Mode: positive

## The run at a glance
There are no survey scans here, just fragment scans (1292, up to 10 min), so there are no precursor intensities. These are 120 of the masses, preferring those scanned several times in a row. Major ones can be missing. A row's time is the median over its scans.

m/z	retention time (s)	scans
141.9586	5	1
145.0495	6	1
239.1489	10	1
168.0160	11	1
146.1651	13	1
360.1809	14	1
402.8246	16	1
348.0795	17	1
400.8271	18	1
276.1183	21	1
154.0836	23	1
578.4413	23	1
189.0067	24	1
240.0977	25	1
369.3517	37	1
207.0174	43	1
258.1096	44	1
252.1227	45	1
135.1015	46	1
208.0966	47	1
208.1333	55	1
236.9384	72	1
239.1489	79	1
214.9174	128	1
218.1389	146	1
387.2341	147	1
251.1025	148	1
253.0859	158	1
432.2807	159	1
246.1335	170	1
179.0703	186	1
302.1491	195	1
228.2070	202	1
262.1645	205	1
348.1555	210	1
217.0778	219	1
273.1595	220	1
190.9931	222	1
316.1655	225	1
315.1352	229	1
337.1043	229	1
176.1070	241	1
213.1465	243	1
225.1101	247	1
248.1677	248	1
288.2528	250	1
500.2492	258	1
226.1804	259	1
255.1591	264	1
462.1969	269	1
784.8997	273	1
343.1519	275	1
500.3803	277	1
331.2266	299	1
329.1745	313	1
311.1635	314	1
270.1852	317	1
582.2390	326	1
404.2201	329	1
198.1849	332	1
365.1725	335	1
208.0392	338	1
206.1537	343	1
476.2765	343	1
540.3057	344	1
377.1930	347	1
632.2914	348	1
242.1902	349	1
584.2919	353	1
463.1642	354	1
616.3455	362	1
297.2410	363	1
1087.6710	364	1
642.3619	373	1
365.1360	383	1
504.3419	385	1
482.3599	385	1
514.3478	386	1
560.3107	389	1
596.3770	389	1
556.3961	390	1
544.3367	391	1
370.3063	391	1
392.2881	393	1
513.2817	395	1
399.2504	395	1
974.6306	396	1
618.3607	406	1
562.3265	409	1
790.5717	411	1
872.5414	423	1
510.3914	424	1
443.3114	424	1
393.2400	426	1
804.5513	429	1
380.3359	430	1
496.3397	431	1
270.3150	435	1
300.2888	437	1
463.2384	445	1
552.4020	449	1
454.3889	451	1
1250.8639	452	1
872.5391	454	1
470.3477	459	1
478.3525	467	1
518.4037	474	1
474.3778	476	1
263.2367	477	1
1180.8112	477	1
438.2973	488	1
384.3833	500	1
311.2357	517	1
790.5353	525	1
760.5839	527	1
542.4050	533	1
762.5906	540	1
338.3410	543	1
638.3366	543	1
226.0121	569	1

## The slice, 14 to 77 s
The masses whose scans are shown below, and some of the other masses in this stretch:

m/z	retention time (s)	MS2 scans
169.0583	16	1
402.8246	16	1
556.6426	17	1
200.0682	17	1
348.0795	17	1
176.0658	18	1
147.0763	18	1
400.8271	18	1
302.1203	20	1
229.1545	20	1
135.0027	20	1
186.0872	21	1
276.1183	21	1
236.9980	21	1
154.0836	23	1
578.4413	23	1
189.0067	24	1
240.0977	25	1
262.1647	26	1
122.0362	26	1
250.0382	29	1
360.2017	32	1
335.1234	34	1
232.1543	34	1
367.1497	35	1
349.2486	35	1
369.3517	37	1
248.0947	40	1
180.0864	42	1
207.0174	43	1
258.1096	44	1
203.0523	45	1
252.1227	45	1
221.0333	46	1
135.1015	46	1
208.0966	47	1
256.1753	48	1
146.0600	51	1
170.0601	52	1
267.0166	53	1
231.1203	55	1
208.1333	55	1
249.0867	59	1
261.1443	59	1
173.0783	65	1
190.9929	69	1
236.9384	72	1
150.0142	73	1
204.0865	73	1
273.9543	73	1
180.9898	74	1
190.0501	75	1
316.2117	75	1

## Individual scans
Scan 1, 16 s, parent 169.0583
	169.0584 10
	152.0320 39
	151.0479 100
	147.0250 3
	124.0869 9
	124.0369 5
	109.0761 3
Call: C5H10N2O3, seen as [M+Na]+; assigned to Glutamine, NC(=O)CCC(N)C(=O)O. Confidence 0.93. Likely class: Carboxylic acids and derivatives.
Chance of each structure for C5H10N2O3 [M+Na]+:
- Glutamine, NC(=O)CCC(N)C(=O)O (0.93)
- not listed (0.07)

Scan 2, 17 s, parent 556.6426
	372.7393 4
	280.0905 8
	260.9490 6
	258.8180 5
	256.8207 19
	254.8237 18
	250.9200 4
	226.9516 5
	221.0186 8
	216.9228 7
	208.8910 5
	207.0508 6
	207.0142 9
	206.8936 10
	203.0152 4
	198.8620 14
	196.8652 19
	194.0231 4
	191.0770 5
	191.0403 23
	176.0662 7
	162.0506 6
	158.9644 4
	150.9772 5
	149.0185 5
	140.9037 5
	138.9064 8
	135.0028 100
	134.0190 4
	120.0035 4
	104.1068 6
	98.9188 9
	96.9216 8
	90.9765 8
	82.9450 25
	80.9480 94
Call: Likely inorganic or metal-containing ion. Confidence 0.65.

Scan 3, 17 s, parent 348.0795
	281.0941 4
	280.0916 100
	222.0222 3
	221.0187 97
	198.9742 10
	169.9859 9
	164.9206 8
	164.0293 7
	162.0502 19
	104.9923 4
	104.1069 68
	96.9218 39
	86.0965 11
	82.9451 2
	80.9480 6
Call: Formula C16H14FN3O3S ([M+H]+), rings plus double bonds: 11. No structure assigned.

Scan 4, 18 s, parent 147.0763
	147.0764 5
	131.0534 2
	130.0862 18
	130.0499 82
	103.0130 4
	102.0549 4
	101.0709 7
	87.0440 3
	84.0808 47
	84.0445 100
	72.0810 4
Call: Elutes with scan 1, and together they fit one molecule, C5H10N2O3, as [M+Na]+ there and [M+H]+ here. C5H10N2O3, seen as [M+H]+. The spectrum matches Glutamine, NC(=O)CCC(N)C(=O)O (MSI level 2).

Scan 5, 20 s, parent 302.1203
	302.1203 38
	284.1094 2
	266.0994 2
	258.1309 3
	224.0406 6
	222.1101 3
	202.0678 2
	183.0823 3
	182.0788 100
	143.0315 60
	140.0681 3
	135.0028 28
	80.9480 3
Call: C11H21NO7, [M+Na]+: CC(C)C(NC(C=O)C(O)C(O)C(O)CO)C(=O)O or an isomer (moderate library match).

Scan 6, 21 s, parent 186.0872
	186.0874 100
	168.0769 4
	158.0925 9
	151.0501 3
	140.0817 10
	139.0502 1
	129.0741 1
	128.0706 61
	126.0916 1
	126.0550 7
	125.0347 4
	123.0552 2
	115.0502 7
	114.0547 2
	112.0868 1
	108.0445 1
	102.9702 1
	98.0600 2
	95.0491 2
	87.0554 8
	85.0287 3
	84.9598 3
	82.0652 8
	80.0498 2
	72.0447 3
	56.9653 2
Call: The ion is C7H12N3O3+. Confidence 0.97.

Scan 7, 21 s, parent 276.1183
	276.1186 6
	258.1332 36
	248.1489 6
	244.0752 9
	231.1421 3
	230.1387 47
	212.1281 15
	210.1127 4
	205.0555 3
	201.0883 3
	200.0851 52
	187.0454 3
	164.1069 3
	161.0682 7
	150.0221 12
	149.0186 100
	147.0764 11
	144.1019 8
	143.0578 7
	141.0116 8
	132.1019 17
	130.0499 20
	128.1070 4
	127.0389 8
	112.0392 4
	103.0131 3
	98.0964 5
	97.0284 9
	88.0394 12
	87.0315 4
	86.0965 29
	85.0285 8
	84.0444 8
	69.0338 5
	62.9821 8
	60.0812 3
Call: Likely formula C10H17N3O6 ([M+H]+, ion C10H18N3O6+). A better scan would help confirm this. Confidence 0.87.

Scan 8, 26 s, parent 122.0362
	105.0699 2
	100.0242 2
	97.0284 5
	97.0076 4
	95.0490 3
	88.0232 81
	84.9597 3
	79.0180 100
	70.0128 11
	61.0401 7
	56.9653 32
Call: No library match. Formula: undetermined. Small ions: 79.0180 C5H3O+.

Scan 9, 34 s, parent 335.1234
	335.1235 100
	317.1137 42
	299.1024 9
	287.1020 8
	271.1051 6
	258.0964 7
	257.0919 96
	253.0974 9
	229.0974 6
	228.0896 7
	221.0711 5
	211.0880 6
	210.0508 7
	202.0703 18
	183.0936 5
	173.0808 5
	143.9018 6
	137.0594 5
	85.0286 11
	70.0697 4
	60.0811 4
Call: Likely formula C16H18N2O6 ([M+H]+, ion C16H19N2O6+). Confidence 0.94.

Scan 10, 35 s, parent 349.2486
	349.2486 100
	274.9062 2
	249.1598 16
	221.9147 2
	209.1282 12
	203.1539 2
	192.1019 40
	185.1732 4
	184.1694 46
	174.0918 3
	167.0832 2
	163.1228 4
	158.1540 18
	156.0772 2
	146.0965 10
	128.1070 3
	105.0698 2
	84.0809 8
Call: Likely formula C20H32N2O3 ([M+H]+, ion C20H33N2O3+). Confidence 0.87.
Chance of each structure for C20H32N2O3 [M+H]+:
- CC1(C)CC(O)CC(C)(C)N1CCNC(Cc1ccccc1)C(=O)O (in silico) (0.22)
- not listed (0.78)

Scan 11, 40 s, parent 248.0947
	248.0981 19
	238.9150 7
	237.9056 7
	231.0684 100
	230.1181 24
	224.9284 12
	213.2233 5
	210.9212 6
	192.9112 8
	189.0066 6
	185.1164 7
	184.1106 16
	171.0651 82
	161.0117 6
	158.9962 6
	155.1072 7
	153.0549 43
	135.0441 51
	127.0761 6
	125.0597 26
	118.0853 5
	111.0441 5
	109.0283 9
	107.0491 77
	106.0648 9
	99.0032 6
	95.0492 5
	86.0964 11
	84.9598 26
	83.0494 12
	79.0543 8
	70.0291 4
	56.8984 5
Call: Best ion formula, uncertain: C10H18NO4S+. Confidence 0.80.

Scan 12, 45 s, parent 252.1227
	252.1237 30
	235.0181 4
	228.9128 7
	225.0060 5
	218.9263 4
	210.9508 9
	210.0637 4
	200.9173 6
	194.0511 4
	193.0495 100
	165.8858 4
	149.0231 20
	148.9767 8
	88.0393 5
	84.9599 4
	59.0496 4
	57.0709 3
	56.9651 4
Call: Likely formula C13H18NO4 ([M]+, ion C13H18NO4+). Confidence 0.83.
Chance of each structure for C13H18NO4 [M]+:
- 2-(2-carboxybenzoyl)oxyethyl-trimethylazanium, C[N+](C)(C)CCOC(=O)c1ccccc1C(=O)O (0.46)
- C[N+](C)(C)CCOC(=O)c1ccc(C(=O)O)cc1 (in silico) (0.06)
- not listed (0.48)

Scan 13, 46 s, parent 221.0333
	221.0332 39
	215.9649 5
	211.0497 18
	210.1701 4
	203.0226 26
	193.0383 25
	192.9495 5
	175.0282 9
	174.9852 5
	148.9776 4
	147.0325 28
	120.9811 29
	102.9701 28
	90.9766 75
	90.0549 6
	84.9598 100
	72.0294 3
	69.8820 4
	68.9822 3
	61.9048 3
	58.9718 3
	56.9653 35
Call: Reads as calcium adduct ion (CaC6H13O6+). Confidence 0.70.

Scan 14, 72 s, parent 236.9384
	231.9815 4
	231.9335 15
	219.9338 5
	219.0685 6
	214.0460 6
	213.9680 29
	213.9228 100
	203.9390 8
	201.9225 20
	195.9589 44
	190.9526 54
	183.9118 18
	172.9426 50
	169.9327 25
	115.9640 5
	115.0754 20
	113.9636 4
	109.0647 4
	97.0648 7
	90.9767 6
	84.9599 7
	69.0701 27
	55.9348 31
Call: Likely inorganic or metal-containing ion. Confidence 0.80.

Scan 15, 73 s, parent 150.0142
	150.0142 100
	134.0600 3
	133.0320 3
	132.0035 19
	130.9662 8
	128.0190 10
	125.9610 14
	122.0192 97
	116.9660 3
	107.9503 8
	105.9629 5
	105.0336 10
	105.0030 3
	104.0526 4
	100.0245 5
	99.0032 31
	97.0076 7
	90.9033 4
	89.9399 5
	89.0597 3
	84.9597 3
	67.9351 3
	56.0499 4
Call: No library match. Formula: undetermined. Mass differences fit H2O to 132.0035, CO to 122.0192.

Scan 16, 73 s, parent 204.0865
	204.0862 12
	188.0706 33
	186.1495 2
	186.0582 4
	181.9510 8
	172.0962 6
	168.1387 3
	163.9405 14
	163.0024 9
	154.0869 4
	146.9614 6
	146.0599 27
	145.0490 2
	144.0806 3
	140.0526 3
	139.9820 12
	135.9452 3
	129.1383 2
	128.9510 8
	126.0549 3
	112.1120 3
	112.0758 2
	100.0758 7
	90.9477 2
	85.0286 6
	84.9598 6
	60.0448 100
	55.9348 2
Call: Tentatively N-acetylglucosamine, CC(=O)NC1C(O)OC(CO)C(O)C1O or a related isomer (C8H15NO6, [M+H-H2O]+). Confidence 0.62. Likely class: Organooxygen compounds. A better scan would help confirm this.
Chance of each structure for C8H15NO6 [M+H-H2O]+:
- N-acetylglucosamine, CC(=O)NC1C(O)OC(CO)C(O)C1O (0.38)
- N-Acetyl-D-Mannosamine, CC(=O)NC(C=O)C(O)C(O)C(O)CO (0.04)
- CC(=O)NC1C(O)C(O)OC(CO)C1O (0.03)
- not listed (0.55)

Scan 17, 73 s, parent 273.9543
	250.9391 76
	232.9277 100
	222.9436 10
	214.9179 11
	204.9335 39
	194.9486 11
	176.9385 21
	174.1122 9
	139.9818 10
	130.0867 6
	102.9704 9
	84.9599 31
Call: Likely inorganic or metal-containing ion. Confidence 0.80.

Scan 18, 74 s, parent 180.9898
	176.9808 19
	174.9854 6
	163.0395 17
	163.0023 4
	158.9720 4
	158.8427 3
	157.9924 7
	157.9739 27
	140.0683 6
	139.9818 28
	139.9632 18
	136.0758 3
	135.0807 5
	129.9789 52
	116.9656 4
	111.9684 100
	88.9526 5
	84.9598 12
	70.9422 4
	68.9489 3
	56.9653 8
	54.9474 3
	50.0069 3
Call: Likely inorganic or metal-containing ion. Confidence 0.80.

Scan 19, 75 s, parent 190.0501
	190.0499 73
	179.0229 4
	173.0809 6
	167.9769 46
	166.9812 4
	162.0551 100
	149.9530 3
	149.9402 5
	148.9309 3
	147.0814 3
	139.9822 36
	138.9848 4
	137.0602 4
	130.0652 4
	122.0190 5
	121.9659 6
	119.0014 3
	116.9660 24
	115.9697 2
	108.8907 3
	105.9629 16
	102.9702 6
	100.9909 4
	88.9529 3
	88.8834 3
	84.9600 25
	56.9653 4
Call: [M+H]+ of C10H7NO3, probably Kynurenic acid, O=C(O)c1cc(=O)c2ccccc2[nH]1.

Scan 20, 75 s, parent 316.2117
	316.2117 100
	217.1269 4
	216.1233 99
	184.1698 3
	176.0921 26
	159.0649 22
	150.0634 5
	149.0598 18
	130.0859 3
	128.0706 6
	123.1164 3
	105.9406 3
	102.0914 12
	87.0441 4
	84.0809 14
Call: Tentatively COC(=O)CCC(=O)OCCN1C(C)(C)CC(O)CC1(C)C or a related isomer (C16H29NO5, [M+H]+). Confidence 0.52.
Chance of each structure for C16H29NO5 [M+H]+:
- COC(=O)CCC(=O)OCCN1C(C)(C)CC(O)CC1(C)C (0.41)
- C=C(CC(=O)OC)OOCCN1C(C)(C)CC(O)CC1(C)C (0.07)
- COC(=O)CCC(=O)OCCN1C(C)(C)CCC(O)C1(C)C (0.05)
- not listed (0.47)

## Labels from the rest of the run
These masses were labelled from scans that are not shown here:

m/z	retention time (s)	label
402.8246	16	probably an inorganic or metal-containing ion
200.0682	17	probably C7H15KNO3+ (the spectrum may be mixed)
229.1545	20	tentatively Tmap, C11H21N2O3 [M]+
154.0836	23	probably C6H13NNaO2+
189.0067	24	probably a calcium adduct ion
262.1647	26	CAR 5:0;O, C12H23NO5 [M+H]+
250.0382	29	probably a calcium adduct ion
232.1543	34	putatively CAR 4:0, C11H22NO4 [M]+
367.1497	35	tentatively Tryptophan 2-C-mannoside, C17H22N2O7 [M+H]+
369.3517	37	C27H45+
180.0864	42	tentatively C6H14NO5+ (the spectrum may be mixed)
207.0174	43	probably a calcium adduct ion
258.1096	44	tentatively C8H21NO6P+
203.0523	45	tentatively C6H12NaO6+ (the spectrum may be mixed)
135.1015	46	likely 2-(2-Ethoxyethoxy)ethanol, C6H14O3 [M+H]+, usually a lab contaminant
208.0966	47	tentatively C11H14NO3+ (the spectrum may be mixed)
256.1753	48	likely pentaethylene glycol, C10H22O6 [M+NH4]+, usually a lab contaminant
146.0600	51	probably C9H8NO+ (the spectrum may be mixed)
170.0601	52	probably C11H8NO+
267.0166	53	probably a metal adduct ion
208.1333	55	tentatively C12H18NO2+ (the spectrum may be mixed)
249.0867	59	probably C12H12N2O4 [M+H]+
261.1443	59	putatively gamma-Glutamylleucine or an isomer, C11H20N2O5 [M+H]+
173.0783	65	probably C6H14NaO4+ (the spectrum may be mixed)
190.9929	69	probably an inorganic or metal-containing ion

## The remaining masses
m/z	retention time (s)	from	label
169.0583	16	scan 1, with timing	probably [M+Na]+ of the molecule that gives 147.0763 (putatively Glutamine)
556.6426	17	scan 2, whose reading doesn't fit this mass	no label
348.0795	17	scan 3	probably C16H14FN3O3S [M+H]+
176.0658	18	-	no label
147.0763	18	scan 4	putatively Glutamine, C5H10N2O3 [M+H]+
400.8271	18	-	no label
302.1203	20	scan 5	tentatively CC(C)C(NC(C=O)C(O)C(O)C(O)CO)C(=O)O or an isomer, C11H21NO7 [M+Na]+
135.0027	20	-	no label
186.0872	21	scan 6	C7H12N3O3+
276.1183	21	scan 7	probably C10H17N3O6 [M+H]+
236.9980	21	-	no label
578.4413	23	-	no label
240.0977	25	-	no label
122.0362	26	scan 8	no label
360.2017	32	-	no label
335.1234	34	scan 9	probably C16H18N2O6 [M+H]+
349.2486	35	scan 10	probably C20H32N2O3 [M+H]+
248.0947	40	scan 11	tentatively C10H18NO4S+
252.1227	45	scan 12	probably C13H18NO4 [M]+
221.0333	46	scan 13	probably a calcium adduct ion
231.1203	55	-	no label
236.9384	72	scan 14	probably an inorganic or metal-containing ion
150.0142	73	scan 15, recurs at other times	no label (perhaps background, or a peak's tail)
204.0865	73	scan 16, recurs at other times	tentatively N-acetylglucosamine or an isomer, C8H15NO6 [M+H-H2O]+ (perhaps background, or a peak's tail)
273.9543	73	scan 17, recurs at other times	probably an inorganic or metal-containing ion (perhaps background, or a peak's tail)
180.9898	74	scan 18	probably an inorganic or metal-containing ion
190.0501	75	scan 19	likely Kynurenic acid, C10H7NO3 [M+H]+
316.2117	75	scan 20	tentatively COC(=O)CCC(=O)OCCN1C(C)(C)CC(O)CC1(C)C or an isomer, C16H29NO5 [M+H]+, usually a lab contaminant

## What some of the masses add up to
- At 18 s, 2 masses probably come from one molecule, putatively Glutamine (C5H10N2O3): 147.0763 [M+H]+ and 169.0583 [M+Na]+.